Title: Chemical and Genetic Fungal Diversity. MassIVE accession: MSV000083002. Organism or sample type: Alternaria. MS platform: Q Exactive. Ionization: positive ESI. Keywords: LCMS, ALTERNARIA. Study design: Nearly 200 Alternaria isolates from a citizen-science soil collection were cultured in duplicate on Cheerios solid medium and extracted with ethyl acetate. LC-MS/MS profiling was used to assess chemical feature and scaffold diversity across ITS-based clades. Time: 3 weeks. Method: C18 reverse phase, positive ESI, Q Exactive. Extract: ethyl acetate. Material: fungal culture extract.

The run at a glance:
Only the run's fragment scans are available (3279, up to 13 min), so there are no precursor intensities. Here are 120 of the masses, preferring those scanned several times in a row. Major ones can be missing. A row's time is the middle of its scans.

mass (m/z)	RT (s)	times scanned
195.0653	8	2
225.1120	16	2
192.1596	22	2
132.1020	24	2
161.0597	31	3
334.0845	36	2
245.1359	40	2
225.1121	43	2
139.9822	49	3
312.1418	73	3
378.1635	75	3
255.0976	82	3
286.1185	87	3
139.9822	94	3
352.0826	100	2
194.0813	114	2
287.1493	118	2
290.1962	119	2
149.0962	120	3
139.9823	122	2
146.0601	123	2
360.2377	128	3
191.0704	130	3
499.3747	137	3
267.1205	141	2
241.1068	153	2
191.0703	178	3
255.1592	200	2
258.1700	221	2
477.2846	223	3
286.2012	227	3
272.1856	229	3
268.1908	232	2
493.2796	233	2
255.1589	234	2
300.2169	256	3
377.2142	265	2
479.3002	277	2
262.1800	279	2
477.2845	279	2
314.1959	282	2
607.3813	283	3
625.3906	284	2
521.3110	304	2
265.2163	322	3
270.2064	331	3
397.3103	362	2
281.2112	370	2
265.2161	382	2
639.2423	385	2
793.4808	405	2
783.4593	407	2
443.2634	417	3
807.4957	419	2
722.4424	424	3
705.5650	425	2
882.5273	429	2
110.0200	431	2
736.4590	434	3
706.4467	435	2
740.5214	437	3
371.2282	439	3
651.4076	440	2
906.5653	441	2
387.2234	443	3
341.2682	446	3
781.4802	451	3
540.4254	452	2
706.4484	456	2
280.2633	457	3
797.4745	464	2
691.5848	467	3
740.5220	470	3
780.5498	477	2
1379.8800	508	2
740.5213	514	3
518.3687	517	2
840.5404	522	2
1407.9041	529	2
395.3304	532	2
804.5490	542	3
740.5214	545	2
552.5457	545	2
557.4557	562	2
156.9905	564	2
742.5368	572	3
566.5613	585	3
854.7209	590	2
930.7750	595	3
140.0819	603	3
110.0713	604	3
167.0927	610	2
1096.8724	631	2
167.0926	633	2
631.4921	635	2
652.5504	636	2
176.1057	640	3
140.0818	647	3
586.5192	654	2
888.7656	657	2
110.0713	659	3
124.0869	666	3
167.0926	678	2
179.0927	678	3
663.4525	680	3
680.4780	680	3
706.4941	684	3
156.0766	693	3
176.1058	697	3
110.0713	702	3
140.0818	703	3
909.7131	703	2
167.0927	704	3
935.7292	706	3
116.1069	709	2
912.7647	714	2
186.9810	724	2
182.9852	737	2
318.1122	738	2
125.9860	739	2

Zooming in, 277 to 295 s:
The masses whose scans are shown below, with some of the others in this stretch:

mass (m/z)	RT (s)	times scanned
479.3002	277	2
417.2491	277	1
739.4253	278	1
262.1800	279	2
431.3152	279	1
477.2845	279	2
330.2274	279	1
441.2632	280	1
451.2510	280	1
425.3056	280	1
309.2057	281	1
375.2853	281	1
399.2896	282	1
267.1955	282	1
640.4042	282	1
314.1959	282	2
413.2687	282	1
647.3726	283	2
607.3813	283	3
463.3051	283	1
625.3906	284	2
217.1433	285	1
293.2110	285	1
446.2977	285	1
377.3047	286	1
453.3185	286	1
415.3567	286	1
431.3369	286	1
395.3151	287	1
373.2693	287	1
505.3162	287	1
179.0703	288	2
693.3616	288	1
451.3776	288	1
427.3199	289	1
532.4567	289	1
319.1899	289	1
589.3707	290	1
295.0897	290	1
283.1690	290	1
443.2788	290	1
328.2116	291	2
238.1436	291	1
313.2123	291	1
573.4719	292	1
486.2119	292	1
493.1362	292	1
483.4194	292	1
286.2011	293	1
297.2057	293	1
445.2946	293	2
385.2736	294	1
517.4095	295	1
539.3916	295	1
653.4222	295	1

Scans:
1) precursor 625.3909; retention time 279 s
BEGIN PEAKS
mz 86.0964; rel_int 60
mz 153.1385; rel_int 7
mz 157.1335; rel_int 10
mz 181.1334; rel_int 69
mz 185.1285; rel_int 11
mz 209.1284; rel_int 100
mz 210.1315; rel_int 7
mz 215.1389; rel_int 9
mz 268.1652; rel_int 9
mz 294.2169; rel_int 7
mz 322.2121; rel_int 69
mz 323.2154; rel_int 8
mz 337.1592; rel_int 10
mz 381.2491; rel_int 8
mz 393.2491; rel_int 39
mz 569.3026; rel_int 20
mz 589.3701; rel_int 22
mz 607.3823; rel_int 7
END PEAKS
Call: Ion formula probably C30H53N6O8+. Estimated probability 0.65.
Peak assignments: 86.0964: C5H12N+ | 153.1385: C9H17N2+ | 157.1335: C8H17N2O+ | 181.1334: C10H17N2O+ | 185.1285: C9H17N2O2+ | 209.1284: C11H17N2O2+ | 215.1389: C10H19N2O3+ | 268.1652: C13H22N3O3+ | 294.2169: C16H28N3O2+ | 322.2121: C17H28N3O3+ | 589.3701: C30H49N6O6+ (2 H2O lost) | 607.3823: C30H51N6O7+ (H2O lost)

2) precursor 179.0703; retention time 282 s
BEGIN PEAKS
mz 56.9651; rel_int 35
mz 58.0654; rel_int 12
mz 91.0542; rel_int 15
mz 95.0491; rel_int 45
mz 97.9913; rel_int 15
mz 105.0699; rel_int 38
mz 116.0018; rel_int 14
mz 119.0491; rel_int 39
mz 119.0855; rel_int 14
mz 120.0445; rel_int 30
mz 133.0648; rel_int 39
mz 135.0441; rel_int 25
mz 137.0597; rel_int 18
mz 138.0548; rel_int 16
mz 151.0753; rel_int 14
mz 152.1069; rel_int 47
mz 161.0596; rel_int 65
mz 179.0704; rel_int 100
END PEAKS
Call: Likely formula C10H10O3 ([M+H]+, ion C10H11O3+). Estimated probability 0.88.
Peak assignments: 91.0542: C7H7+ (C3H4O3 lost) | 95.0491: C6H7O+ (C4H4O2 lost) | 105.0699: C8H9+ (C2H2O3 lost) | 119.0491: C8H7O+ (C2H4O2 lost) | 133.0648: C9H9O+ (CH2O2 lost) | 135.0441: C8H7O2+ (C2H4O lost) | 137.0597: C8H9O2+ (C2H2O lost) | 151.0753: C9H11O2+ (CO lost) | 161.0596: C10H9O2+ (H2O lost) | 179.0704: precursor

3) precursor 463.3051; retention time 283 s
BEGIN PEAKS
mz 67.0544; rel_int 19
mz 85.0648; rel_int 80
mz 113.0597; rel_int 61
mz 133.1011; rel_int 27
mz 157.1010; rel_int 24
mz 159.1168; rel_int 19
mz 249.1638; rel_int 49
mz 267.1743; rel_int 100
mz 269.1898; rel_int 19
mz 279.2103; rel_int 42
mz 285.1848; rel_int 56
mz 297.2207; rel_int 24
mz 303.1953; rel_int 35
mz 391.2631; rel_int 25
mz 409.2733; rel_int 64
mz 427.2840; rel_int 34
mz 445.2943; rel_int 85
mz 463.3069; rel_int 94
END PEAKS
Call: Likely formula C27H42O6 ([M+H]+, ion C27H43O6+). Estimated probability 0.80. Class: Steroids and steroid derivatives.
Peak assignments: 67.0544: C5H7+ | 85.0648: C5H9O+ | 113.0597: C6H9O2+ | 133.1011: C10H13+ | 157.1010: C12H13+ | 159.1168: C12H15+ | 249.1638: C19H21+ | 269.1898: C19H25O+ (C8H18O5 lost) | 285.1848: C19H25O2+ (C8H18O4 lost) | 297.2207: C21H29O+ (C6H14O5 lost) | 303.1953: C19H27O3+ (C8H16O3 lost) | 391.2631: C27H35O2+ | 409.2733: C27H37O3+ (3 H2O lost) | 427.2840: C27H39O4+ (2 H2O lost) | 445.2943: C27H41O5+ (H2O lost) | 463.3069: precursor

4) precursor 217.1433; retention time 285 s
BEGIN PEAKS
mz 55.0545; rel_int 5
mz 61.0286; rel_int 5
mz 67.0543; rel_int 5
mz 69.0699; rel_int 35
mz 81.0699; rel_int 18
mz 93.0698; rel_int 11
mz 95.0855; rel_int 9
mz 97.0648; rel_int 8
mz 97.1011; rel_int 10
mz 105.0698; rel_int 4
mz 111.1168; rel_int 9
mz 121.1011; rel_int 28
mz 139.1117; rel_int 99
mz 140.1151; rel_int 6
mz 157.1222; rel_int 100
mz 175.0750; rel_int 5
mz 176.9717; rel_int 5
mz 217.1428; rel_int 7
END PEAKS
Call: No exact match. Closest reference: 3-hydroxy-8-undecenoic acid, CCC=CCCCCC(O)CC(=O)O ([M+H]+ 201.1485), shifted by +15.9949 (+O). Ion C11H21O4+, neutral C11H20O4. The link is tentative.
Peak assignments: 55.0545: C4H7+ (C7H14O4 lost) | 67.0543: C5H7+ (C6H14O4 lost) | 69.0699: C5H9+ (C6H12O4 lost) | 81.0699: C6H9+ (C5H12O4 lost) | 93.0698: C7H9+ | 95.0855: C7H11+ (C4H10O4 lost) | 97.0648: C6H9O+ (C5H12O3 lost) | 97.1011: C7H13+ (C4H8O4 lost) | 105.0698: C8H9+ | 139.1117: C9H15O+ (C2H6O3 lost) | 157.1222: C9H17O2+ (C2H4O2 lost) | 217.1428: precursor

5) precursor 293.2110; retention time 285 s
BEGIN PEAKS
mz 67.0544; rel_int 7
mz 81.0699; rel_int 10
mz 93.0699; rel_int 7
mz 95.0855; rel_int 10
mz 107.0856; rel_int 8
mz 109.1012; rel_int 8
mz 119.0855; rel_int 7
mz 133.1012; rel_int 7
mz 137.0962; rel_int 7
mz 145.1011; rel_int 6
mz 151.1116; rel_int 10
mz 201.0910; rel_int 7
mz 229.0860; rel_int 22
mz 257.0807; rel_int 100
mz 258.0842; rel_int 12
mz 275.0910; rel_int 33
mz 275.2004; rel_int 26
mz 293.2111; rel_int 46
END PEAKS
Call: Ion formula C18H29O3+; adduct and structure open. Much of the strong signal is not assigned to this ion.

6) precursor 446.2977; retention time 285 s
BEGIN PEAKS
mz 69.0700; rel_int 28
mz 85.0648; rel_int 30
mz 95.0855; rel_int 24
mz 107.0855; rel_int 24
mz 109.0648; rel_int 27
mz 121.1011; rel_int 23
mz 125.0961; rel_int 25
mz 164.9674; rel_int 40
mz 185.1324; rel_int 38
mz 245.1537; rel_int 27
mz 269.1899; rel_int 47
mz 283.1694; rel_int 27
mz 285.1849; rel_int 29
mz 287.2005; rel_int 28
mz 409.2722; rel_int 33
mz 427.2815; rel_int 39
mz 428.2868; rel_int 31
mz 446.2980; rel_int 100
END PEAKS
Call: Ion formula probably C27H41O5+. The selected precursor is its M+1 isotope peak. Estimated probability 0.72.

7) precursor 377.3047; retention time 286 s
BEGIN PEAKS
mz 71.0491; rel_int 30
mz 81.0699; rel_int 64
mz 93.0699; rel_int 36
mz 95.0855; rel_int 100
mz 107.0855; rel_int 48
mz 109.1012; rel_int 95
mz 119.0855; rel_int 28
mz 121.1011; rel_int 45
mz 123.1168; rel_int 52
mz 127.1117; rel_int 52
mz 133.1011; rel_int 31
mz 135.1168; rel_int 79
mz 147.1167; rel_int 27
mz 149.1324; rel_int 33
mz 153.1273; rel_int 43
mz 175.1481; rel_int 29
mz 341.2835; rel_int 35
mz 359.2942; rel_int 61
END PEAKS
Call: Level 3: related to the [M+H]+ ion of Panaxadiol, CC1(C)CCCC(C)(C2CCC3(C)C2C(O)CC2C4(C)CCC(O)C(C)(C)C4CCC23C)O1, with -C6H12 (-84.0939 Da). Ion C24H41O3+, neutral C24H40O3. The formula is firmer than the structure.
Peak assignments: 71.0491: C4H7O+ | 81.0699: C6H9+ | 93.0699: C7H9+ | 95.0855: C7H11+ | 107.0855: C8H11+ | 109.1012: C8H13+ | 119.0855: C9H11+ | 123.1168: C9H15+ | 127.1117: C8H15O+ | 133.1011: C10H13+ | 135.1168: C10H15+ | 147.1167: C11H15+ | 149.1324: C11H17+ | 175.1481: C13H19+ | 341.2835: C24H37O+ (2 H2O lost) | 359.2942: C24H39O2+ (H2O lost)

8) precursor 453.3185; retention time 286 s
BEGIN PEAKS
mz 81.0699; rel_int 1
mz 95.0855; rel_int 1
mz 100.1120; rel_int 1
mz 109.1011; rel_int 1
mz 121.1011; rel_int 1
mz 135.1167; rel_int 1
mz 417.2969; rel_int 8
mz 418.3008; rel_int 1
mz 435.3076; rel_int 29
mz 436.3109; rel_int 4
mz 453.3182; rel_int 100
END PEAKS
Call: Likely formula C24H46O6 ([M+Na]+, ion C24H46NaO6+). Estimated probability 0.95.
Peak assignments: 95.0855: C7H11+ | 435.3076: C24H44NaO5+ (H2O lost) | 453.3182: precursor

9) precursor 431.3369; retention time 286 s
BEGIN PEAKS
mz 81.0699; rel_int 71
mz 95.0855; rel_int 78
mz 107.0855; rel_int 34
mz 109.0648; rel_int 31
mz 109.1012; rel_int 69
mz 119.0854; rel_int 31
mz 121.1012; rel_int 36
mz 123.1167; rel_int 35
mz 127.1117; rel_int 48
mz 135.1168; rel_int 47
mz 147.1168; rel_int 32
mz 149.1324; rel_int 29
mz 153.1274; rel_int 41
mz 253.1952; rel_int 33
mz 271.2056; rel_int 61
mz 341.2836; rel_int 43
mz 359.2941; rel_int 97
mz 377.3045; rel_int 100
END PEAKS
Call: Elutes with scan 8, and the two masses fit one molecule, C24H46O6, as [M+Na]+ there and [M+H]+ here. That would make the ion C24H47O6+.
Peak assignments: 81.0699: C6H9+ | 95.0855: C7H11+ | 107.0855: C8H11+ | 109.0648: C7H9O+ | 109.1012: C8H13+ | 119.0854: C9H11+ | 123.1167: C9H15+ | 127.1117: C8H15O+ | 135.1168: C10H15+ | 147.1168: C11H15+ | 149.1324: C11H17+ | 153.1274: C10H17O+ | 341.2836: C24H37O+ | 359.2941: C24H39O2+ | 377.3045: C24H41O3+ (3 H2O lost)

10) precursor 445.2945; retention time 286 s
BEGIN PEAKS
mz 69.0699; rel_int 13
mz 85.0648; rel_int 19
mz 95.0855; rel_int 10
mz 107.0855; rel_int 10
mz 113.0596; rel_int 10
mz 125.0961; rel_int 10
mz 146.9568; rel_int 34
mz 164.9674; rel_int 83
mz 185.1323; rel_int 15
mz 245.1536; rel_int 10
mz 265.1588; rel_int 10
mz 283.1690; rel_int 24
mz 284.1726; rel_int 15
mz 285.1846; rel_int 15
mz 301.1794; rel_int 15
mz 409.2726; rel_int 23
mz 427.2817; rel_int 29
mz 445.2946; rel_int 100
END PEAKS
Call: Ion formula probably C27H41O5+. Estimated probability 0.78.
Peak assignments: 69.0699: C5H9+ | 85.0648: C5H9O+ | 95.0855: C7H11+ | 107.0855: C8H11+ | 113.0596: C6H9O2+ | 125.0961: C8H13O+ | 185.1323: C14H17+ | 245.1536: C16H21O2+ | 283.1690: C19H23O2+ (C8H18O3 lost) | 285.1846: C19H25O2+ (C8H16O3 lost) | 301.1794: C19H25O3+ (C8H16O2 lost) | 409.2726: C27H37O3+ (2 H2O lost) | 445.2946: precursor

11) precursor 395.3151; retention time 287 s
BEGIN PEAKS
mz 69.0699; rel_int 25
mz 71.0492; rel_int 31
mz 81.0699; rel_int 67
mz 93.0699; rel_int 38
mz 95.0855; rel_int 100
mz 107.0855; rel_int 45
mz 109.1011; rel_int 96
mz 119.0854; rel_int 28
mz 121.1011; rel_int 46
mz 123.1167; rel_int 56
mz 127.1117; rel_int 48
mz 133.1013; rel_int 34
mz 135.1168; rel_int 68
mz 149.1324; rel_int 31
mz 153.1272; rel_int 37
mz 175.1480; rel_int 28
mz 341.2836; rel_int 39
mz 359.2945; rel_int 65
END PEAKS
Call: Ion formula C24H43O4+; adduct and structure open. Estimated probability 0.95.
Peak assignments: 69.0699: C5H9+ | 71.0492: C4H7O+ | 81.0699: C6H9+ | 93.0699: C7H9+ | 95.0855: C7H11+ | 107.0855: C8H11+ | 109.1011: C8H13+ | 119.0854: C9H11+ | 123.1167: C9H15+ | 127.1117: C8H15O+ | 133.1013: C10H13+ | 135.1168: C10H15+ | 149.1324: C11H17+ | 153.1272: C10H17O+ | 175.1480: C13H19+ | 341.2836: C24H37O+ (3 H2O lost) | 359.2945: C24H39O2+ (2 H2O lost)

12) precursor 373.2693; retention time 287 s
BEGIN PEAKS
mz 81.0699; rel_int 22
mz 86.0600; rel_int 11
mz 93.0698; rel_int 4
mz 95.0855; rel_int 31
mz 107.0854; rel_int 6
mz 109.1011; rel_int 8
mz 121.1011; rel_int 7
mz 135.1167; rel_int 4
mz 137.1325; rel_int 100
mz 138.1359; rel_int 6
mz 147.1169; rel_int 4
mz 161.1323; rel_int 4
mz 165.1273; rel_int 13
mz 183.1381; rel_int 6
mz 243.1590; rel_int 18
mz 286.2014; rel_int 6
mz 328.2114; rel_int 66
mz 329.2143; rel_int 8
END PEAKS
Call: Ion formula probably C19H37N2O5+. This ion alone may not settle the call. Estimated probability 0.56.
Peak assignments: 81.0699: C6H9+ | 86.0600: C4H8NO+ | 93.0698: C7H9+ | 95.0855: C7H11+ | 107.0854: C8H11+ | 109.1011: C8H13+ | 137.1325: C10H17+ | 147.1169: C11H15+ | 161.1323: C12H17+ | 165.1273: C11H17O+ | 183.1381: C11H19O2+ (C8H18N2O3 lost) | 243.1590: C13H23O4+ (C6H14N2O lost) | 286.2014: C15H28NO4+ (C4H9NO lost) | 328.2114: C17H30NO5+ (C2H7N lost)

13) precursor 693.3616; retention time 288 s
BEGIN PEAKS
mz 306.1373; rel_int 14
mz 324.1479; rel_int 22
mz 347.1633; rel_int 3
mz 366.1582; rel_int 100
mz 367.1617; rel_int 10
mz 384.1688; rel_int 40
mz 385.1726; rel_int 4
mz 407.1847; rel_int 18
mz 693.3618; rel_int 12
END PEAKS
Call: Ranked ion formulas (unconfirmed): C39H50N4NaO6+, score 0.10. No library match.

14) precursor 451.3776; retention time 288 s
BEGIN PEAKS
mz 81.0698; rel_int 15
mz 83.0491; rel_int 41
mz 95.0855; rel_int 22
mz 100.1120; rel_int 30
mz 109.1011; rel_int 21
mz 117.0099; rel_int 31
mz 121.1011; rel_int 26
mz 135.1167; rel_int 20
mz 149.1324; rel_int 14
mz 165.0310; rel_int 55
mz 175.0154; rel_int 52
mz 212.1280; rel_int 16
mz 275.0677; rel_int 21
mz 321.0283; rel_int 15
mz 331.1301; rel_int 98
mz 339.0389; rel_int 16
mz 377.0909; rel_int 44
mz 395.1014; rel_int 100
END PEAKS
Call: Ion formula probably C28H51O4+. Much of the strong signal is not assigned to this ion.

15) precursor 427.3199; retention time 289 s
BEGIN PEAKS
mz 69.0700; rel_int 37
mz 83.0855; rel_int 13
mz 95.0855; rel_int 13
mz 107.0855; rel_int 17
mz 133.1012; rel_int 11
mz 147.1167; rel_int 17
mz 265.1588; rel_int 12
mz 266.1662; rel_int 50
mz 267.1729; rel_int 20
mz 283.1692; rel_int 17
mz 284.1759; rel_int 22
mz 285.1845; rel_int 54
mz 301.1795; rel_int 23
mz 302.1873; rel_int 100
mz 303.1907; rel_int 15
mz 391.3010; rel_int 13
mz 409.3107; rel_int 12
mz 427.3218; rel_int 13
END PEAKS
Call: Likely formula C28H42O3 ([M+H]+, ion C28H43O3+). Estimated probability 0.80. Class: Steroids and steroid derivatives.
Peak assignments: 69.0700: C5H9+ | 83.0855: C6H11+ | 95.0855: C7H11+ | 107.0855: C8H11+ | 133.1012: C10H13+ | 147.1167: C11H15+ | 266.1662: C19H22O+• | 283.1692: C19H23O2+ (C9H20O lost) | 285.1845: C19H25O2+ (C9H18O lost) | 301.1795: C19H25O3+ (C9H18 lost) | 302.1873: C19H26O3+• | 409.3107: C28H41O2+ (H2O lost) | 427.3218: precursor

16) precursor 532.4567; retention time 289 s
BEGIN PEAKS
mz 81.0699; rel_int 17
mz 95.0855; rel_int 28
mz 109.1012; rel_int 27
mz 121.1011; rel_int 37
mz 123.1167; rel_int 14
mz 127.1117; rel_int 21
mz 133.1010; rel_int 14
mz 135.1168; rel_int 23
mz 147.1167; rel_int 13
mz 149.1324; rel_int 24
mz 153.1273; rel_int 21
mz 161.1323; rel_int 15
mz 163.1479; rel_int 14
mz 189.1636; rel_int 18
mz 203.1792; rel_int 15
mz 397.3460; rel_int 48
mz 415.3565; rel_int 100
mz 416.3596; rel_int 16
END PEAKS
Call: Ranked ion formulas (unconfirmed): C30H62NO6+, score 0.77. If right, neutral C30H58O6, [M+NH4]+. Assuming C30H62NO6+: assigned ions: 415.3565 C28H47O2+, 203.1792 C15H23+, 189.1636 C14H21+, 163.1479 C12H19+, 161.1323 C12H17+, 153.1273 C10H17O+, 149.1324 C11H17+, 147.1167 C11H15+, 135.1168 C10H15+, 133.1010 C10H13+, 127.1117 C8H15O+, 123.1167 C9H15+, 109.1012 C8H13+, 95.0855 C7H11+, 81.0699 C6H9+. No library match.

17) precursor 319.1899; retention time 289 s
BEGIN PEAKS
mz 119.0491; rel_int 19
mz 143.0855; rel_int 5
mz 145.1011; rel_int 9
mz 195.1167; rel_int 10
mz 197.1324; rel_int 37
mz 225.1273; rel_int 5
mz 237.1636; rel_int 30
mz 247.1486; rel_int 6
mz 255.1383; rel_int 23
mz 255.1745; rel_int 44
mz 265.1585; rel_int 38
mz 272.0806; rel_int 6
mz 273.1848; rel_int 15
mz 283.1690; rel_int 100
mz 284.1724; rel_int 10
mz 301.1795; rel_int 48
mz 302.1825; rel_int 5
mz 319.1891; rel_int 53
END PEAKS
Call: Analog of Zaluzanin C, 15-hydroxy (C=C1C(=O)OC2C1CCC(=C)C1CC(O)C(CO)C12); mass difference +54.0470, +C4H6. That gives C19H26O4 ([M+H]+). The scaffold is a hypothesis.
Peak assignments: 143.0855: C11H11+ (C8H16O4 lost) | 145.1011: C11H13+ (C8H14O4 lost) | 197.1324: C15H17+ (C4H10O4 lost) | 237.1636: C18H21+ | 247.1486: C19H19+ | 255.1745: C18H23O+ (CH2O2 + H2O lost) | 265.1585: C19H21O+ (3 H2O lost) | 273.1848: C18H25O2+ (CH2O2 lost) | 283.1690: C19H23O2+ (2 H2O lost) | 301.1795: C19H25O3+ (H2O lost) | 319.1891: precursor

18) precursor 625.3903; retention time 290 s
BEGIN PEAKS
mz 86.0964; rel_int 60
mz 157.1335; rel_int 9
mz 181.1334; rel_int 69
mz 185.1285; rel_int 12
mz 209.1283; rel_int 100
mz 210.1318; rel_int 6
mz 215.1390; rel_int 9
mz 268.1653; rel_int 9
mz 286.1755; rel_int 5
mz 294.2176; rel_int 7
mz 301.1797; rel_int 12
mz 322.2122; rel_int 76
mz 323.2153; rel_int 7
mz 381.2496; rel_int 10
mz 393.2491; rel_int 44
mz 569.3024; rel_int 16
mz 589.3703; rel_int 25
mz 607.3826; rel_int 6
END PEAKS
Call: Ion formula probably C30H53N6O8+. Estimated probability 0.65.
Peak assignments: 86.0964: C5H12N+ | 157.1335: C8H17N2O+ | 181.1334: C10H17N2O+ | 185.1285: C9H17N2O2+ | 209.1283: C11H17N2O2+ | 215.1390: C10H19N2O3+ | 268.1653: C13H22N3O3+ | 286.1755: C13H24N3O4+ | 294.2176: C16H28N3O2+ | 301.1797: C19H25O3+ | 322.2122: C17H28N3O3+ | 381.2496: C19H33N4O4+ | 589.3703: C30H49N6O6+ (2 H2O lost) | 607.3826: C30H51N6O7+ (H2O lost)

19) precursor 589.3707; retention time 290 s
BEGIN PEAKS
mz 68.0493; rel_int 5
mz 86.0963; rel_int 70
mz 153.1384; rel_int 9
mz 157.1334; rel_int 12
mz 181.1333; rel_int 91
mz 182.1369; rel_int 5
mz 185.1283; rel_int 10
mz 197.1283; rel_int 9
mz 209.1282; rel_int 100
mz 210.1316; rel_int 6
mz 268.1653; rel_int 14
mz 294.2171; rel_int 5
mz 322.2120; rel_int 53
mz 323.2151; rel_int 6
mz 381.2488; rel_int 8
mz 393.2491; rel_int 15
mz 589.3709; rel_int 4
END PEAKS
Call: Ion formula probably C30H49N6O6+. Estimated probability 0.51.
Peak assignments: 68.0493: C4H6N+ | 86.0963: C5H12N+ | 153.1384: C9H17N2+ | 157.1334: C8H17N2O+ | 181.1333: C10H17N2O+ | 185.1283: C9H17N2O2+ | 197.1283: C10H17N2O2+ | 209.1282: C11H17N2O2+ | 268.1653: C13H22N3O3+ | 294.2171: C16H28N3O2+ | 322.2120: C17H28N3O3+ | 381.2488: C19H33N4O4+ | 393.2491: C20H33N4O4+ (C10H16N2O2 lost) | 589.3709: precursor

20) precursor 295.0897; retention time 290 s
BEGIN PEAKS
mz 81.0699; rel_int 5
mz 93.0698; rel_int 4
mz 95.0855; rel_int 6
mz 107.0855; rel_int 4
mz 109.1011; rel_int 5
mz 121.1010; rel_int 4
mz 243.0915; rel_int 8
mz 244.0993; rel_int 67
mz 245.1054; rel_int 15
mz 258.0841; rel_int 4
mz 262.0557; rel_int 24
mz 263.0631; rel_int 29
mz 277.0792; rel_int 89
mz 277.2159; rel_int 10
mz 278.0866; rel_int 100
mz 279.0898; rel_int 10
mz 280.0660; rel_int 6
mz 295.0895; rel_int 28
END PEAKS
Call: Likely formula C17H14N2OS ([M+H]+, ion C17H15N2OS+). Estimated probability 0.96.
Peak assignments: 81.0699: C6H9+ | 93.0698: C7H9+ | 243.0915: C17H11N2+ | 244.0993: C17H12N2+• | 262.0557: C16H10N2S+• | 263.0631: C16H11N2S+ (CH4O lost) | 277.0792: C17H13N2S+ (H2O lost) | 278.0866: C17H14N2S+• | 295.0895: precursor

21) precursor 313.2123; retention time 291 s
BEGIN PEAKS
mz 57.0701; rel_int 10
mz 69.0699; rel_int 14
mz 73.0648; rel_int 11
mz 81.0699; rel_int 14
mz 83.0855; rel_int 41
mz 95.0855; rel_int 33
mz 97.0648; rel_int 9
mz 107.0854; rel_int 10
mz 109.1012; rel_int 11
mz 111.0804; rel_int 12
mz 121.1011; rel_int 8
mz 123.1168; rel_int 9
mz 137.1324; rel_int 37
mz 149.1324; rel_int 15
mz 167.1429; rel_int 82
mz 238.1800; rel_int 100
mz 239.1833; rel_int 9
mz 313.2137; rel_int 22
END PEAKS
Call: Ion formula C16H29N2O4+; adduct and structure open. Estimated probability 0.97. Class: Carboxylic acids and derivatives.
Peak assignments: 57.0701: C4H9+ | 69.0699: C5H9+ | 73.0648: C4H9O+ | 81.0699: C6H9+ | 83.0855: C6H11+ | 95.0855: C7H11+ | 97.0648: C6H9O+ | 107.0854: C8H11+ | 109.1012: C8H13+ | 111.0804: C7H11O+ | 123.1168: C9H15+ (C7H14N2O4 lost) | 137.1324: C10H17+ (C6H12N2O4 lost) | 149.1324: C11H17+ (C5H12N2O4 lost) | 167.1429: C11H19O+ (C5H10N2O3 lost) | 238.1800: C14H24NO2+ (C2H5NO2 lost) | 313.2137: precursor

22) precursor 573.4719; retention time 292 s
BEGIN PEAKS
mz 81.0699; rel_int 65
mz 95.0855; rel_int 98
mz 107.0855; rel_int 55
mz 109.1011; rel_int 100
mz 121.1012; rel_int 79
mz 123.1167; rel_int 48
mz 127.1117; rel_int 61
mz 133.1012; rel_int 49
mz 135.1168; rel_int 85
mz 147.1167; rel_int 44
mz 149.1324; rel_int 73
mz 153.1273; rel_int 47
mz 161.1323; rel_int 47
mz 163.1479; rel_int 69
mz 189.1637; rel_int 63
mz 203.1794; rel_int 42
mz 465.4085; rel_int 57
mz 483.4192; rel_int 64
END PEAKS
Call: Ranked ion formulas (unconfirmed): C33H65O7+, score 0.80. If right, neutral C33H64O7, [M+H]+. Assuming C33H65O7+: assigned ions: 483.4192 C33H55O2+, 203.1794 C15H23+, 189.1637 C14H21+, 163.1479 C12H19+, 161.1323 C12H17+, 153.1273 C10H17O+, 149.1324 C11H17+, 147.1167 C11H15+, 135.1168 C10H15+, 133.1012 C10H13+, 127.1117 C8H15O+, 123.1167 C9H15+, 109.1011 C8H13+, 107.0855 C8H11+, 95.0855 C7H11+, 81.0699 C6H9+. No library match.

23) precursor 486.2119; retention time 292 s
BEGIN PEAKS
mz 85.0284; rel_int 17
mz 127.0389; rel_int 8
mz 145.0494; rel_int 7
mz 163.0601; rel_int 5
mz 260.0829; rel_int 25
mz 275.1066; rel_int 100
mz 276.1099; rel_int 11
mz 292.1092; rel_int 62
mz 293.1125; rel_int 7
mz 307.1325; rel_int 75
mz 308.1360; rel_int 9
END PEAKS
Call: Likely formula C26H28O8 ([M+NH4]+, ion C26H32NO8+). Estimated probability 1.00. Class: Benzene and substituted derivatives.
Peak assignments: 85.0284: C4H5O2+ | 127.0389: C6H7O3+ | 145.0494: C6H9O4+ | 163.0601: C6H11O5+ | 260.0829: C18H12O2+• | 275.1066: C19H15O2+ | 292.1092: C19H16O3+• | 307.1325: C20H19O3+ (C6H13NO5 lost)
Ranked candidates for C26H28O8 [M+NH4]+: Cucurbitarin C, COc1cc(-c2ccccc2)c(OC2OC(CO)C(O)C(O)C2O)c(OC)c1-c1ccccc1 0.14 | something else 0.86

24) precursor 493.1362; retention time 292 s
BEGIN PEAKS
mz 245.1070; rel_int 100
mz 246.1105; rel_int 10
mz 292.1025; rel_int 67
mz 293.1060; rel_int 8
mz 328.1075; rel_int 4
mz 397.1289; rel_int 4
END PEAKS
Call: Ranked ion formulas (unconfirmed): C25H25N4O3S2+, score 0.15. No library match.

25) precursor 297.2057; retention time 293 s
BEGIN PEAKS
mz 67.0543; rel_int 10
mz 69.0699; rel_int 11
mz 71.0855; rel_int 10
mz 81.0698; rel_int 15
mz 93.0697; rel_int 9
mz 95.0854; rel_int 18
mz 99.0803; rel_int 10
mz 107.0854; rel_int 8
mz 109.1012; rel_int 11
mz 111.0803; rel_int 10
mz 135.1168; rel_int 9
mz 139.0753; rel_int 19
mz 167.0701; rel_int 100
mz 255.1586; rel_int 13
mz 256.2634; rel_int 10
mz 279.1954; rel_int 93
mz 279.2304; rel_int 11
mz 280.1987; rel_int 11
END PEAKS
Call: Ion formula C17H29O4+; adduct and structure open. Estimated probability 1.00.
Peak assignments: 67.0543: C5H7+ | 69.0699: C5H9+ | 71.0855: C5H11+ | 81.0698: C6H9+ | 93.0697: C7H9+ | 95.0854: C7H11+ | 99.0803: C6H11O+ (C11H18O3 lost) | 107.0854: C8H11+ (C9H18O4 lost) | 109.1012: C8H13+ (C9H16O4 lost) | 111.0803: C7H11O+ (C10H18O3 lost) | 135.1168: C10H15+ (C7H14O4 lost) | 139.0753: C8H11O2+ (C9H18O2 lost) | 167.0701: C9H11O3+ (C8H18O lost) | 255.1586: C14H23O4+ (C3H6 lost) | 279.1954: C17H27O3+ (H2O lost)

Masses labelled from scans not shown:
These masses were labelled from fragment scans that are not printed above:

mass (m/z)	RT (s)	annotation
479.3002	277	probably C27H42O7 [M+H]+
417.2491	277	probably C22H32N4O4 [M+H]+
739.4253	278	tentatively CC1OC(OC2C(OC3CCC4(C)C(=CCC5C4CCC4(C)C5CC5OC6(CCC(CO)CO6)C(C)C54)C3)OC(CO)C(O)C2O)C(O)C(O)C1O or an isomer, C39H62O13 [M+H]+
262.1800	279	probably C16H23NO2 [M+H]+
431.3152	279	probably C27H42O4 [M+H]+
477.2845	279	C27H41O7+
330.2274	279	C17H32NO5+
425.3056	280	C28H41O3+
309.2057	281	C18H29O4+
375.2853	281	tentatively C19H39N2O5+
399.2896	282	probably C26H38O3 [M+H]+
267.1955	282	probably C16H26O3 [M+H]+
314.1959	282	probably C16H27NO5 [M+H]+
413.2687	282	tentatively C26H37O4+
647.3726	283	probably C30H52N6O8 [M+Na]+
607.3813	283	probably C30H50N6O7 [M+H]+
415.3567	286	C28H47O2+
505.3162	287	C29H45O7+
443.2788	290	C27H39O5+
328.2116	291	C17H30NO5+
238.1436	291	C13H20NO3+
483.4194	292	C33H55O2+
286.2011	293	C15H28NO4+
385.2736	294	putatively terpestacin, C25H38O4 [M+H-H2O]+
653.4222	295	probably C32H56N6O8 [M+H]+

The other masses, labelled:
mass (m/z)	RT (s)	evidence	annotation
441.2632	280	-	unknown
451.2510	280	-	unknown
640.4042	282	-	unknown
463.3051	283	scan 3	probably C27H42O6 [M+H]+
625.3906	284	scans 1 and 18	tentatively C30H53N6O8+
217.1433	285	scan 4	probably C11H20O4 [M+H]+
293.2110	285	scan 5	probably C18H29O3+ (the spectrum may be mixed)
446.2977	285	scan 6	perhaps an isotope peak of C27H41O5+
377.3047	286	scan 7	probably C24H40O3 [M+H]+
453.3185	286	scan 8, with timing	probably [M+Na]+ of the molecule that gives 431.3369 (C24H46O6)
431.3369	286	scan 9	probably C24H46O6 [M+H]+
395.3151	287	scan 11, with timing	probably [M+H-2H2O]+ of the molecule that gives 431.3369 (C24H46O6)
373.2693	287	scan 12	tentatively C19H37N2O5+
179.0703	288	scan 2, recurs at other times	probably C10H10O3 [M+H]+ (perhaps background, or a peak's tail)
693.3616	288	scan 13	unknown
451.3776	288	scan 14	tentatively C28H51O4+ (the spectrum may be mixed)
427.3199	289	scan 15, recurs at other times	probably C28H42O3 [M+H]+ (perhaps background, or a peak's tail)
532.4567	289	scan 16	unknown
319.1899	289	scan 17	probably C19H26O4 [M+H]+
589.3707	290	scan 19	tentatively C30H49N6O6+
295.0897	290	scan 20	probably C17H14N2OS [M+H]+
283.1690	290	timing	probably [M+H-2H2O]+ of the molecule that gives 319.1899 (C19H26O4)
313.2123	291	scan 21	C16H29N2O4+
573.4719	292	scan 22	unknown
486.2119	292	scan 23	probably C26H28O8 [M+NH4]+
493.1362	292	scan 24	unknown
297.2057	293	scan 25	C17H29O4+
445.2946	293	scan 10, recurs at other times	tentatively C27H41O5+ (perhaps background, or a peak's tail)
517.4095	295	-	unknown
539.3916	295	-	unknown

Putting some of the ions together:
- At 286 s, 3 masses probably come from one molecule, C24H46O6: 431.3369 [M+H]+, 453.3185 [M+Na]+ and 395.3151 [M+H-2H2O]+.
- At 289 s, 2 masses probably come from one molecule, C19H26O4: 319.1899 [M+H]+ and 283.1690 [M+H-2H2O]+.